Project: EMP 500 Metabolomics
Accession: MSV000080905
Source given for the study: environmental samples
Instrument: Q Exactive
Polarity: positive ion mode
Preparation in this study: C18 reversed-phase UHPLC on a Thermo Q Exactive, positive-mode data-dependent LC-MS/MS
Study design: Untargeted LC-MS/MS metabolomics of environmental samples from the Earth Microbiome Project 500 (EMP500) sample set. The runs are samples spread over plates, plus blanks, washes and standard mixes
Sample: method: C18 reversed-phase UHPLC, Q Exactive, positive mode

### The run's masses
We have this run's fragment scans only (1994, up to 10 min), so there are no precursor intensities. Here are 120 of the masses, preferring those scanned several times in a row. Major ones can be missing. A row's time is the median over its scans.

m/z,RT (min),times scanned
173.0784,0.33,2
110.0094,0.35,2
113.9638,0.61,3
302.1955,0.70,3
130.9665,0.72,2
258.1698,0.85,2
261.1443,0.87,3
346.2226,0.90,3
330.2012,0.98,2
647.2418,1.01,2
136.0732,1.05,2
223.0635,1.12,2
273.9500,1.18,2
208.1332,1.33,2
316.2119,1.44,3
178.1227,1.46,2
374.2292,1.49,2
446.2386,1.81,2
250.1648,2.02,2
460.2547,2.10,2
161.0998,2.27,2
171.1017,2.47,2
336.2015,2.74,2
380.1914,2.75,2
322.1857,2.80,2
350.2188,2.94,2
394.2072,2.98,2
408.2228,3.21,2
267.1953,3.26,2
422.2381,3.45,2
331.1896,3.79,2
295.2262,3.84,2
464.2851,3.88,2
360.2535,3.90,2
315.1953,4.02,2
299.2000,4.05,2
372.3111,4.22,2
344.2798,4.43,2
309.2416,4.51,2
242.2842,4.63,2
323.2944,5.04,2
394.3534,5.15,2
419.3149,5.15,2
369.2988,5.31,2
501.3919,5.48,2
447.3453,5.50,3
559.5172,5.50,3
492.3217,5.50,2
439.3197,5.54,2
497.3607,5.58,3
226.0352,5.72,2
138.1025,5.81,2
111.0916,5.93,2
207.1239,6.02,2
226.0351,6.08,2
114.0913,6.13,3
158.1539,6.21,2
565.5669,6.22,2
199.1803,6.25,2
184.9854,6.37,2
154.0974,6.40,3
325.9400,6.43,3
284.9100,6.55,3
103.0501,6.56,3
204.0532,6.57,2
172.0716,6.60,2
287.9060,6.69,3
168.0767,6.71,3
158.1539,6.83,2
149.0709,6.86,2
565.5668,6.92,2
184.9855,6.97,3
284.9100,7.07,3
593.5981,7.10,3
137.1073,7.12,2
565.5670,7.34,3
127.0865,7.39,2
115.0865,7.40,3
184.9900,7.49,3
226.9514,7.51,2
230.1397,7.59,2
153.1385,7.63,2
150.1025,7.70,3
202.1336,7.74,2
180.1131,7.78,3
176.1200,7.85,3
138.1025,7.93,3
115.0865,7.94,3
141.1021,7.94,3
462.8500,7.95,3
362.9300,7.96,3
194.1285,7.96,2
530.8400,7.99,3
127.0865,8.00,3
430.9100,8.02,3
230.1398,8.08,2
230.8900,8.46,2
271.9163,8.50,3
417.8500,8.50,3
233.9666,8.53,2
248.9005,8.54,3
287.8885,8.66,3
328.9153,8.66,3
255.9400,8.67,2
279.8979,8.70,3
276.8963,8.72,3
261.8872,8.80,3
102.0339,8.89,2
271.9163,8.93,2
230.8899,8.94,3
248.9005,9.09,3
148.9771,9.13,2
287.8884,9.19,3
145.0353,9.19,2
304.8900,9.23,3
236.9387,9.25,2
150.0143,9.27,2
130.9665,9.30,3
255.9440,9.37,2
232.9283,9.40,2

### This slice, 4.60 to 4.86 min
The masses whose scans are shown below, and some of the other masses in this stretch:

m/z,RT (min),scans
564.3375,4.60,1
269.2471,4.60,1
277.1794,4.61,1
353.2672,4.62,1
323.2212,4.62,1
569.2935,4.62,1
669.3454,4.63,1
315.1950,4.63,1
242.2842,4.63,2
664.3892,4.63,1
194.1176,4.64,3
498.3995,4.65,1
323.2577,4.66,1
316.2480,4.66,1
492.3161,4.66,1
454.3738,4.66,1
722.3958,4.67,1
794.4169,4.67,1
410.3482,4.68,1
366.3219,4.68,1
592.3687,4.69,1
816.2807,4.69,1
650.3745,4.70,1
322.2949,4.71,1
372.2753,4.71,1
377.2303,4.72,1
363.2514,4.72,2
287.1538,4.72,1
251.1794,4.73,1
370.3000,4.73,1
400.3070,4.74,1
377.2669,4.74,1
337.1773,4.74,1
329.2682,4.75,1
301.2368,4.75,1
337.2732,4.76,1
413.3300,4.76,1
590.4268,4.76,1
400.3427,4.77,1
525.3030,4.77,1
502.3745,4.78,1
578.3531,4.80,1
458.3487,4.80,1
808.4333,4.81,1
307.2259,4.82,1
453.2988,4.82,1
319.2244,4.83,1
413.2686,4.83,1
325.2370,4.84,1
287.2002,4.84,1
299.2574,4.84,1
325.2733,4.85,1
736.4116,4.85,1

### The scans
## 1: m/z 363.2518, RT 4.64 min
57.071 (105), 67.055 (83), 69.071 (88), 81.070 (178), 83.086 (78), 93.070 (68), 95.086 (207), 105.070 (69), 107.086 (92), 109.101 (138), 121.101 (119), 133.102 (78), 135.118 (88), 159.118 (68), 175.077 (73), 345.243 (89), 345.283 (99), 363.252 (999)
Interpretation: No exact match. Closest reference: FA 20:4 ([M+H]+ 305.2475), shifted by +58.0055 (+C2H2O2). Ion C22H35O4+, neutral C22H34O4. The formula is firmer than the structure.
Peak assignments:
57.071 C4H9+
67.055 C5H7+
69.071 C5H9+
81.070 C6H9+
83.086 C6H11+
93.070 C7H9+
95.086 C7H11+
105.070 C8H9+
107.086 C8H11+
109.101 C8H13+
121.101 C9H13+
133.102 C10H13+
135.118 C10H15+
175.077 C11H11O2+
345.243 C22H33O3+ (loss of H2O)
363.252 C22H35O4+ precursor

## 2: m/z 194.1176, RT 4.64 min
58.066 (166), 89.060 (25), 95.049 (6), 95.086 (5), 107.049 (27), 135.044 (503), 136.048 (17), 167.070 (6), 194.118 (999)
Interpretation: Ion C11H16NO2+, likely [M]+ of C11H16NO2; structure open. Estimated probability 0.88.
Chance of each structure for C11H16NO2 [M]+:
(4-carboxyphenyl)methyl-trimethylazanium, C[N+](C)(C)Cc1ccc(C(=O)O)cc1 57%
(3-carboxyphenyl)methyl-trimethylazanium, C[N+](C)(C)Cc1cccc(C(=O)O)c1 6%
something else 37%
Peak assignments:
58.066 C3H8N+
107.049 C7H7O+ (loss of C4H9NO)
135.044 C8H7O2+ (loss of C3H9N)
194.118 C11H16NO2+ precursor

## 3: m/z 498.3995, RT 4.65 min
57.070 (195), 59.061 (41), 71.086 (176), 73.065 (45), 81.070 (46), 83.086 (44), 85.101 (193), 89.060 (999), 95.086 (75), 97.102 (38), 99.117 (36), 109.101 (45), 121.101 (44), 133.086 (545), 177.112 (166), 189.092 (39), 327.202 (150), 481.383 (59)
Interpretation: [M+NH4]+ of C25H52O8; a weak lead is CCCCCCCCCCCOCCOCCOCCOCCOCCOCCOCCO or something close to it. Estimated probability 0.67. Class: Organooxygen compounds.
Peak assignments:
57.070 C4H9+
71.086 C5H11+
73.065 C4H9O+
81.070 C6H9+
83.086 C6H11+
85.101 C6H13+
89.060 C4H9O2+
95.086 C7H11+
109.101 C8H13+
121.101 C9H13+
133.086 C6H13O3+
177.112 C8H17O4+
327.202 C14H31O8+

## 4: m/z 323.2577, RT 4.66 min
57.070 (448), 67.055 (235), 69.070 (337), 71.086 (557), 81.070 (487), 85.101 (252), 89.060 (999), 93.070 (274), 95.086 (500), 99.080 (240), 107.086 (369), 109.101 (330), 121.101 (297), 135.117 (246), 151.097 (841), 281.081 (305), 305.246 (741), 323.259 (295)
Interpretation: Ion C20H35O3+, likely [M+H]+ of C20H34O3; structure open. Estimated probability 0.72.
Peak assignments:
57.070 C4H9+
67.055 C5H7+
69.070 C5H9+
71.086 C5H11+
81.070 C6H9+
85.101 C6H13+
93.070 C7H9+
95.086 C7H11+
99.080 C6H11O+
107.086 C8H11+
109.101 C8H13+
121.101 C9H13+
135.117 C10H15+
305.246 C20H33O2+ (loss of H2O)
323.259 C20H35O3+ precursor

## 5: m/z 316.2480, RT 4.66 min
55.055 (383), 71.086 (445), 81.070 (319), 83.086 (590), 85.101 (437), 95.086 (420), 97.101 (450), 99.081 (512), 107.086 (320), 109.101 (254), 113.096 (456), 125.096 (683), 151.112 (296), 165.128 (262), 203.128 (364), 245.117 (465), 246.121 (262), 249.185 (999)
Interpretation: Ion C17H34NO4+, likely [M+NH4]+ of C17H30O4; structure open. Estimated probability 0.96.
Peak assignments:
55.055 C4H7+
71.086 C5H11+
81.070 C6H9+
83.086 C6H11+
85.101 C6H13+
95.086 C7H11+
97.101 C7H13+
99.081 C6H11O+
107.086 C8H11+
109.101 C8H13+
113.096 C7H13O+
125.096 C8H13O+
151.112 C10H15O+
165.128 C11H17O+
203.128 C10H19O4+
249.185 C16H25O2+

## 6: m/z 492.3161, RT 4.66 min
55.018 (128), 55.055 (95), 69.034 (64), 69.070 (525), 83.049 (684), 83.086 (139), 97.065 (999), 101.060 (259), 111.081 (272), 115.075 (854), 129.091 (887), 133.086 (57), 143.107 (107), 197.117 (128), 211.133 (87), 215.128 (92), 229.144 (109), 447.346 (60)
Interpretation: Ion C24H46NO9+, likely [M+NH4]+ of C24H42O9; structure open. Estimated probability 1.00.
Peak assignments:
55.018 C3H3O+
55.055 C4H7+
69.034 C4H5O+
69.070 C5H9+
83.049 C5H7O+
83.086 C6H11+
97.065 C6H9O+
101.060 C5H9O2+
111.081 C7H11O+
115.075 C6H11O2+
129.091 C7H13O2+
133.086 C6H13O3+
143.107 C8H15O2+
197.117 C11H17O3+
211.133 C12H19O3+
215.128 C11H19O4+
229.144 C12H21O4+

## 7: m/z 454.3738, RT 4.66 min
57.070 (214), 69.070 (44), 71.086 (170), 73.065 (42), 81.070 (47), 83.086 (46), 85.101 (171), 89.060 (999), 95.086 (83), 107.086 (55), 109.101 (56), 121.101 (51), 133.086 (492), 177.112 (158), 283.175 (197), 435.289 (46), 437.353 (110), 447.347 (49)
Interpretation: [M+NH4]+ of C23H48O7; a weak lead is CCCCCCCCCCCOCCOCCOCCOCCOCCOCCO or something close to it. Estimated probability 0.65. Class: Organooxygen compounds.
Peak assignments:
57.070 C4H9+
69.070 C5H9+
71.086 C5H11+
73.065 C4H9O+
81.070 C6H9+
83.086 C6H11+
85.101 C6H13+
89.060 C4H9O2+
95.086 C7H11+
107.086 C8H11+
109.101 C8H13+
121.101 C9H13+
133.086 C6H13O3+
177.112 C8H17O4+
283.175 C12H27O7+

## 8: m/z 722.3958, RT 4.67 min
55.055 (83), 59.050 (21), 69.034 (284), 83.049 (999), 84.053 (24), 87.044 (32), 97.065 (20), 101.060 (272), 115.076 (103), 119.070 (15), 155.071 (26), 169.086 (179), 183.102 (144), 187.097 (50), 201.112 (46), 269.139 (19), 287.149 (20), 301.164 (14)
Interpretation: Ion C34H60NO15+, likely [M+NH4]+ of C34H56O15; structure open. Estimated probability 0.94. Class: Carboxylic acids and derivatives.
Peak assignments:
55.055 C4H7+
69.034 C4H5O+
83.049 C5H7O+
101.060 C5H9O2+
115.076 C6H11O2+
169.086 C9H13O3+
183.102 C10H15O3+
187.097 C9H15O4+
201.112 C10H17O4+

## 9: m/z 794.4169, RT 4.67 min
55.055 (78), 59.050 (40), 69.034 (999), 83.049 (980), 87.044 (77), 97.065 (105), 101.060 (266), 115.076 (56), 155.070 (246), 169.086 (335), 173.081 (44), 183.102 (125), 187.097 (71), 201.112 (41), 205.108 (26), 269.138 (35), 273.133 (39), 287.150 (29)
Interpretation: Ion C37H64NO17+, likely [M+NH4]+ of C37H60O17; structure open. Estimated probability 0.96. Class: Carboxylic acids and derivatives.
Peak assignments:
55.055 C4H7+
59.050 C3H7O+
69.034 C4H5O+
83.049 C5H7O+
87.044 C4H7O2+
97.065 C6H9O+
101.060 C5H9O2+
115.076 C6H11O2+
155.070 C8H11O3+
169.086 C9H13O3+
173.081 C8H13O4+
183.102 C10H15O3+
187.097 C9H15O4+
201.112 C10H17O4+

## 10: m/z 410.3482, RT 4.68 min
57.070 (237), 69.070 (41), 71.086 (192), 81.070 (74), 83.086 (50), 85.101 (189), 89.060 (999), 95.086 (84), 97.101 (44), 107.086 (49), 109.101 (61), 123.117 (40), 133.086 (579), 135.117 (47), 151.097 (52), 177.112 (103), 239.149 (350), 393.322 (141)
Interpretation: [M+NH4]+ of C21H44O6; a weak lead is 2-[2-[2-[2-(2-undecoxyethoxy)ethoxy]ethoxy]ethoxy]ethanol, CCCCCCCCCCCOCCOCCOCCOCCOCCO or something close to it. Estimated probability 0.55. Class: Organooxygen compounds.
Peak assignments:
57.070 C4H9+
69.070 C5H9+
71.086 C5H11+
81.070 C6H9+
83.086 C6H11+
85.101 C6H13+
95.086 C7H11+
97.101 C7H13+
107.086 C8H11+
109.101 C8H13+
135.117 C10H15+
151.097 C6H15O4+
239.149 C10H23O6+
393.322 C21H45O6+ (loss of NH3)

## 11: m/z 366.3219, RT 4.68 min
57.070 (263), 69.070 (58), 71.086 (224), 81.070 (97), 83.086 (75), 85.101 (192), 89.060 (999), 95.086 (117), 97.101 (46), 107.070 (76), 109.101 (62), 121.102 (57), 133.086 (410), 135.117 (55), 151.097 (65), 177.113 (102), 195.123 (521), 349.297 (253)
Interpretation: Ion C19H44NO5+, likely [M+NH4]+ of C19H40O5; structure open. Estimated probability 0.97. Class: Organooxygen compounds.
Chance of each structure for C19H40O5 [M+NH4]+:
2-[2-[2-(2-undecoxyethoxy)ethoxy]ethoxy]ethanol, CCCCCCCCCCCOCCOCCOCCOCCO 50%
2-[2-[2-[2-(9-methyldecoxy)ethoxy]ethoxy]ethoxy]ethanol, CC(C)CCCCCCCCOCCOCCOCCOCCO 4%
something else 46%
Peak assignments:
57.070 C4H9+
69.070 C5H9+
71.086 C5H11+
81.070 C6H9+
83.086 C6H11+
85.101 C6H13+
95.086 C7H11+
97.101 C7H13+
107.070 C4H11O3+
109.101 C8H13+
121.102 C9H13+
135.117 C10H15+
151.097 C6H15O4+
195.123 C8H19O5+
349.297 C19H41O5+ (loss of NH3)

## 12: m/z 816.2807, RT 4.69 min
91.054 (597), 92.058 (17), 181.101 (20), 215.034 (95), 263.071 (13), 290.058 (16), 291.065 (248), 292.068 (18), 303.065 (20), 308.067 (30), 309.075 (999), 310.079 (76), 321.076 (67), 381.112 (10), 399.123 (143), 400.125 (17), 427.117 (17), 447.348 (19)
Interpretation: Tentative composition C50H42NO10+. Estimated probability 0.67.
Chance of each structure for C50H38O10 [M+NH4]+:
O=C(Cc1ccccc1)Oc1c(OC(=O)Cc2ccccc2)c(-c2ccc(O)cc2)c(OC(=O)Cc2ccccc2)c(OC(=O)Cc2ccccc2)c1-c1ccc(O)cc1 45%
something else 55%
Peak assignments:
91.054 C7H7+
215.034 C12H7O4+
291.065 C18H11O4+
309.075 C18H13O5+
321.076 C19H13O5+
399.123 C25H19O5+

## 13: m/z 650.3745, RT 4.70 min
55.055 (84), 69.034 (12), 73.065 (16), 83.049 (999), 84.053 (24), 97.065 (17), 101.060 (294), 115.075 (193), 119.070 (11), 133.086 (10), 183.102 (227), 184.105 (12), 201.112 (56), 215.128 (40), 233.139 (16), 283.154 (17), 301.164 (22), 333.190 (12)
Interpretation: Ion C31H56NO13+, likely [M+NH4]+ of C31H52O13; structure open. Estimated probability 0.84. Class: Carboxylic acids and derivatives.
Chance of each structure for C31H52O13 [M+NH4]+:
COC(=O)C(OC(=O)C(OC(=O)C(OC(=O)C(OC(=O)C(OC(=O)C(O)C(C)C)C(C)C)C(C)C)C(C)C)C(C)C)C(C)C 10%
something else 90%
Peak assignments:
55.055 C4H7+
83.049 C5H7O+
101.060 C5H9O2+
115.075 C6H11O2+
183.102 C10H15O3+
201.112 C10H17O4+
215.128 C11H19O4+

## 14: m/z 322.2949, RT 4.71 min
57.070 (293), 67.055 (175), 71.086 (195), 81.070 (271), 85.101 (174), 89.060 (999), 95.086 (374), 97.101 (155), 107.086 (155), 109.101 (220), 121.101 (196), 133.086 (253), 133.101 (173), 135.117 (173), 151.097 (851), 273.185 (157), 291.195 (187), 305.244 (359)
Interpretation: Ion C17H40NO4+, likely [M+NH4]+ of C17H36O4; structure open. Estimated probability 0.92. Class: Organooxygen compounds.
Chance of each structure for C17H36O4 [M+NH4]+:
2-[2-(2-undecoxyethoxy)ethoxy]ethanol, CCCCCCCCCCCOCCOCCOCCO 47%
something else 53%
Peak assignments:
57.070 C4H9+
67.055 C5H7+
71.086 C5H11+
81.070 C6H9+
85.101 C6H13+
95.086 C7H11+
97.101 C7H13+
107.086 C8H11+
109.101 C8H13+
121.101 C9H13+
133.101 C10H13+
135.117 C10H15+
151.097 C6H15O4+

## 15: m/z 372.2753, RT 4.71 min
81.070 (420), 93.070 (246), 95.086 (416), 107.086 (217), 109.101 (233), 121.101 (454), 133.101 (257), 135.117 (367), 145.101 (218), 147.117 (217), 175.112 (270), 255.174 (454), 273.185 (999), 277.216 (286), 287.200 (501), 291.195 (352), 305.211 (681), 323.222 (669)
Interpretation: Ion C20H38NO5+, likely [M+NH4]+ of C20H34O5; structure open. Estimated probability 0.99.
Peak assignments:
81.070 C6H9+
93.070 C7H9+
95.086 C7H11+
107.086 C8H11+
109.101 C8H13+
121.101 C9H13+
133.101 C10H13+
135.117 C10H15+
145.101 C11H13+
147.117 C11H15+
175.112 C12H15O+
255.174 C18H23O+
273.185 C18H25O2+
277.216 C18H29O2+
287.200 C19H27O2+
291.195 C18H27O3+
305.211 C19H29O3+
323.222 C19H31O4+

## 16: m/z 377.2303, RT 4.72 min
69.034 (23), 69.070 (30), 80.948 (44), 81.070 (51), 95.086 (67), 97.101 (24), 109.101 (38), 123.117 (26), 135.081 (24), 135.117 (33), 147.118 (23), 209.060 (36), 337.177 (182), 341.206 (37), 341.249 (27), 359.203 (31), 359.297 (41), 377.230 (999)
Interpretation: Appears at about the same time as scan 15, and the two masses fit one molecule, C20H34O5, as [M+NH4]+ there and [M+Na]+ here. Without that clue: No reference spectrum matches. Formula: undetermined. Fragments with one fitting formula: 147.118 C11H15+, 135.117 C10H15+, 123.117 C9H15+, 109.101 C8H13+, 97.101 C7H13+, 95.086 C7H11+, 81.070 C6H9+, 69.070 C5H9+, 69.034 C4H5O+.

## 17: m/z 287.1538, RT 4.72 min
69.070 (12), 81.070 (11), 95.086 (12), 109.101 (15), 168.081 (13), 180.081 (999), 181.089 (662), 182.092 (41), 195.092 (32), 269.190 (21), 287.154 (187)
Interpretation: Ion C20H19N2+, likely [M+H]+ of C20H18N2; structure open. Estimated probability 0.72.
Peak assignments:
180.081 C13H10N+
181.089 C13H11N+•
287.154 C20H19N2+ precursor

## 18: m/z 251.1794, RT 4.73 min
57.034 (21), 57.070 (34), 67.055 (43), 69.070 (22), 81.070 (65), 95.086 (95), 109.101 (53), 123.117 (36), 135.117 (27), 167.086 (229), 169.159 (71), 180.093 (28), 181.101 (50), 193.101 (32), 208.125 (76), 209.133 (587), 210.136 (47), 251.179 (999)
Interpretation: Composition C19H23+; not identified further. Estimated probability 1.00.
Peak assignments:
57.070 C4H9+
67.055 C5H7+
81.070 C6H9+
95.086 C7H11+
109.101 C8H13+
123.117 C9H15+
135.117 C10H15+
167.086 C13H11+ (loss of C6H12)
181.101 C14H13+ (loss of C5H10)
193.101 C15H13+ (loss of C4H10)
208.125 C16H16+•
209.133 C16H17+ (loss of C3H6)
251.179 C19H23+ precursor

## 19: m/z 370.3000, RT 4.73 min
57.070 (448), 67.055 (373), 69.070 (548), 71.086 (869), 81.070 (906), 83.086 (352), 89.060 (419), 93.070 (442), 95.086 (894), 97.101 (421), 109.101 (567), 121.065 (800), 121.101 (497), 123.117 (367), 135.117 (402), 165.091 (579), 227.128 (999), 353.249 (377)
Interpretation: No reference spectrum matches. Formula: undetermined. Fragments with one fitting formula: 135.117 C10H15+, 123.117 C9H15+, 121.101 C9H13+, 109.101 C8H13+, 97.101 C7H13+, 95.086 C7H11+, 93.070 C7H9+, 89.060 C4H9O2+, 83.086 C6H11+, 81.070 C6H9+, 71.086 C5H11+, 69.070 C5H9+, 67.055 C5H7+, 57.070 C4H9+. Commonly read as 89.060 (polyethylene glycol unit), though other structures fit.

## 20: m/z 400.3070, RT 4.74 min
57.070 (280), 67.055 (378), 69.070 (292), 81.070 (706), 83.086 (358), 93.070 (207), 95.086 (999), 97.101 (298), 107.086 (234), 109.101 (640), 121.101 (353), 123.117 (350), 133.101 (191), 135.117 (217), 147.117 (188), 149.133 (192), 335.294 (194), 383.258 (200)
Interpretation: Ion C22H42NO5+, likely [M+NH4]+ of C22H38O5; structure open. This scan alone may not settle the call. Estimated probability 0.83.
Peak assignments:
57.070 C4H9+
67.055 C5H7+
69.070 C5H9+
81.070 C6H9+
83.086 C6H11+
93.070 C7H9+
95.086 C7H11+
97.101 C7H13+
107.086 C8H11+
109.101 C8H13+
121.101 C9H13+
123.117 C9H15+
133.101 C10H13+
135.117 C10H15+
147.117 C11H15+
149.133 C11H17+

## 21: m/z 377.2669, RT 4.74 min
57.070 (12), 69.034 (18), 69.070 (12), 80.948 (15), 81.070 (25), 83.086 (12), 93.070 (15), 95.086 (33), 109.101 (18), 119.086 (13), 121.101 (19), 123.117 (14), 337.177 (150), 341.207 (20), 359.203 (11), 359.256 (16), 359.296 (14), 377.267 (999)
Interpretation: Composition C23H37O4+; not identified further. This scan alone may not settle the call.

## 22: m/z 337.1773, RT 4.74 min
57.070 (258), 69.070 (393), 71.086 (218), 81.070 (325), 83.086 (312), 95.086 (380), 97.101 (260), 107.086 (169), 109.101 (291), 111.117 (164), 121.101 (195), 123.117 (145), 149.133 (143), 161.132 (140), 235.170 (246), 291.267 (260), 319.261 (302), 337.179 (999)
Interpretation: Elutes with scan 5, and together they fit one molecule, C17H30O4, as [M+NH4]+ there and [M+K]+ here. Going by this scan only: Ion C20H26NaO3+, likely [M+Na]+ of C20H26O3; structure open. Estimated probability 0.88.
Peak assignments:
57.070 C4H9+
69.070 C5H9+
71.086 C5H11+
81.070 C6H9+
83.086 C6H11+
95.086 C7H11+
97.101 C7H13+
107.086 C8H11+
109.101 C8H13+
111.117 C8H15+
121.101 C9H13+
123.117 C9H15+
149.133 C11H17+
161.132 C12H17+
235.170 C15H23O2+
337.179 C20H26NaO3+ precursor

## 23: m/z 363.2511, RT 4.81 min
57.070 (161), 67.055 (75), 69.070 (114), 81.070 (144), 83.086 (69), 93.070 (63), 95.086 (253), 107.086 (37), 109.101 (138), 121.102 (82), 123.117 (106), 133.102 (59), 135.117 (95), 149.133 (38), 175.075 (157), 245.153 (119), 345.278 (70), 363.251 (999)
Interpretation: Ion C22H35O4+, likely [M+H]+ of C22H34O4; structure open. This scan alone may not settle the call. Estimated probability 0.74.
Chance of each structure for C22H34O4 [M+H]+:
3-Acetoxy-8(17),13E-labdadien-15-oic acid, C=C1CCC2C(C)(C)C(OC(C)=O)CCC2(C)C1CCC(C)=CC(=O)O 6%
Annoglabasin B, CC(=O)OCC1(C)CCCC2(C)C1CCC13CC(CCC12)C(C(=O)O)C3 6%
something else 88%
Peak assignments:
57.070 C4H9+
67.055 C5H7+
69.070 C5H9+
81.070 C6H9+
83.086 C6H11+
93.070 C7H9+
95.086 C7H11+
107.086 C8H11+
109.101 C8H13+
121.102 C9H13+
123.117 C9H15+
133.102 C10H13+
135.117 C10H15+
149.133 C11H17+
175.075 C11H11O2+
245.153 C16H21O2+
363.251 C22H35O4+ precursor

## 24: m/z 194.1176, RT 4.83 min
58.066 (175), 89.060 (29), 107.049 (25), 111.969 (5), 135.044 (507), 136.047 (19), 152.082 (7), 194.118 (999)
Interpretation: Ion C11H16NO2+, likely [M]+ of C11H16NO2; structure open. Estimated probability 0.88.
Chance of each structure for C11H16NO2 [M]+:
(4-carboxyphenyl)methyl-trimethylazanium, C[N+](C)(C)Cc1ccc(C(=O)O)cc1 57%
(3-carboxyphenyl)methyl-trimethylazanium, C[N+](C)(C)Cc1cccc(C(=O)O)c1 6%
something else 37%
Peak assignments:
58.066 C3H8N+
107.049 C7H7O+ (loss of C4H9NO)
135.044 C8H7O2+ (loss of C3H9N)
194.118 C11H16NO2+ precursor

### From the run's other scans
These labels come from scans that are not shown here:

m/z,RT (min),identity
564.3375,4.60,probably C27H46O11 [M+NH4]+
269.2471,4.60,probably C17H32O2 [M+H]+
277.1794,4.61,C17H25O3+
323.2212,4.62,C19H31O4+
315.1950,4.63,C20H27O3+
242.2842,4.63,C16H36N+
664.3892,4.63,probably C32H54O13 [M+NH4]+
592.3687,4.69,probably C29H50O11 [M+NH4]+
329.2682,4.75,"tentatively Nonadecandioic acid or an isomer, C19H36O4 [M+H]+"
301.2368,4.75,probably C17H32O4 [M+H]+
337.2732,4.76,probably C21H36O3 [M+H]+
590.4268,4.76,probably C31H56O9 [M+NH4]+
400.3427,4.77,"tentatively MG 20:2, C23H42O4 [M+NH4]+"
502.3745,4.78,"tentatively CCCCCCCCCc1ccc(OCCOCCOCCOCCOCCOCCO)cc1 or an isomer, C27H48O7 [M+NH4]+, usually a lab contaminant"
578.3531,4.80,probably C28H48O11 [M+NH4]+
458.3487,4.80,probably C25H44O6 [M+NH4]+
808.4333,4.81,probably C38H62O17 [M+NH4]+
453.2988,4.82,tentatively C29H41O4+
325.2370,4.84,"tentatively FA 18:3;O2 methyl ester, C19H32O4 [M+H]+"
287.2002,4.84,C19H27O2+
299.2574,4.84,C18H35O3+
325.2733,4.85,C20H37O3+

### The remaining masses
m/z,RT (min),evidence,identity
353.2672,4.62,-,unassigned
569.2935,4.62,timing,probably [M+Na]+ of the molecule that gives 564.3375 (C27H46O11)
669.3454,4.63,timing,probably [M+Na]+ of the molecule that gives 664.3892 (C32H54O13)
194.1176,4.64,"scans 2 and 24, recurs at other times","probably C11H16NO2 [M]+ (perhaps background, or a peak's tail)"
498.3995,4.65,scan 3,"tentatively CCCCCCCCCCCOCCOCCOCCOCCOCCOCCOCCO or an isomer, C25H52O8 [M+NH4]+, usually a lab contaminant"
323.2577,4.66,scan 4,probably C20H34O3 [M+H]+
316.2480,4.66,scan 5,probably C17H30O4 [M+NH4]+
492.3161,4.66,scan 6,probably C24H42O9 [M+NH4]+
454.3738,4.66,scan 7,"tentatively CCCCCCCCCCCOCCOCCOCCOCCOCCOCCO or an isomer, C23H48O7 [M+NH4]+, usually a lab contaminant"
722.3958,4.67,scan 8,probably C34H56O15 [M+NH4]+
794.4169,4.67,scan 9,probably C37H60O17 [M+NH4]+
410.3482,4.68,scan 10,"tentatively 2-[2-[2-[2-(2-undecoxyethoxy)ethoxy]ethoxy]ethoxy]ethanol or an isomer, C21H44O6 [M+NH4]+, usually a lab contaminant"
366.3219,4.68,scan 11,"probably C19H40O5 [M+NH4]+, in a PEG-type series, so probably a contaminant"
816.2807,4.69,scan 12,tentatively C50H42NO10+
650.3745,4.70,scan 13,probably C31H52O13 [M+NH4]+
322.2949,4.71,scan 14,"probably C17H36O4 [M+NH4]+, in a PEG-type series, so probably a contaminant"
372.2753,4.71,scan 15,probably C20H34O5 [M+NH4]+
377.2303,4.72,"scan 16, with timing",probably [M+Na]+ of the molecule that gives 372.2753 (C20H34O5)
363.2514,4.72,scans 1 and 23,probably C22H34O4 [M+H]+
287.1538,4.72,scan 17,probably C20H18N2 [M+H]+
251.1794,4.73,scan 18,C19H23+
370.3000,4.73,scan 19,unassigned
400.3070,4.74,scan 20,probably C22H38O5 [M+NH4]+
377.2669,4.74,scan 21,probably C23H37O4+
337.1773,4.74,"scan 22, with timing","probably C20H26O3 [M+Na]+, though it may just be [M+K]+ of the molecule that gives 316.2480 (C17H30O4)"
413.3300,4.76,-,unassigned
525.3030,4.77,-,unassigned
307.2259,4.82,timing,probably [M+H-H2O]+ of the molecule that gives 325.2370 (tentatively FA 18:3;O2 methyl ester)
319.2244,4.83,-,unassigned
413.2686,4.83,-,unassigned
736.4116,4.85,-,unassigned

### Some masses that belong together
- At 4.60 min, 2 masses probably come from one molecule, C27H46O11: 564.3375 [M+NH4]+ and 569.2935 [M+Na]+.
- At 4.63 min, 2 masses probably come from one molecule, C32H54O13: 664.3892 [M+NH4]+ and 669.3454 [M+Na]+.
- At 4.71 min, 2 masses probably come from one molecule, C20H34O5: 372.2753 [M+NH4]+ and 377.2303 [M+Na]+.
- At 4.84 min, 2 masses probably come from one molecule, tentatively FA 18:3;O2 methyl ester (C19H32O4): 325.2370 [M+H]+ and 307.2259 [M+H-H2O]+.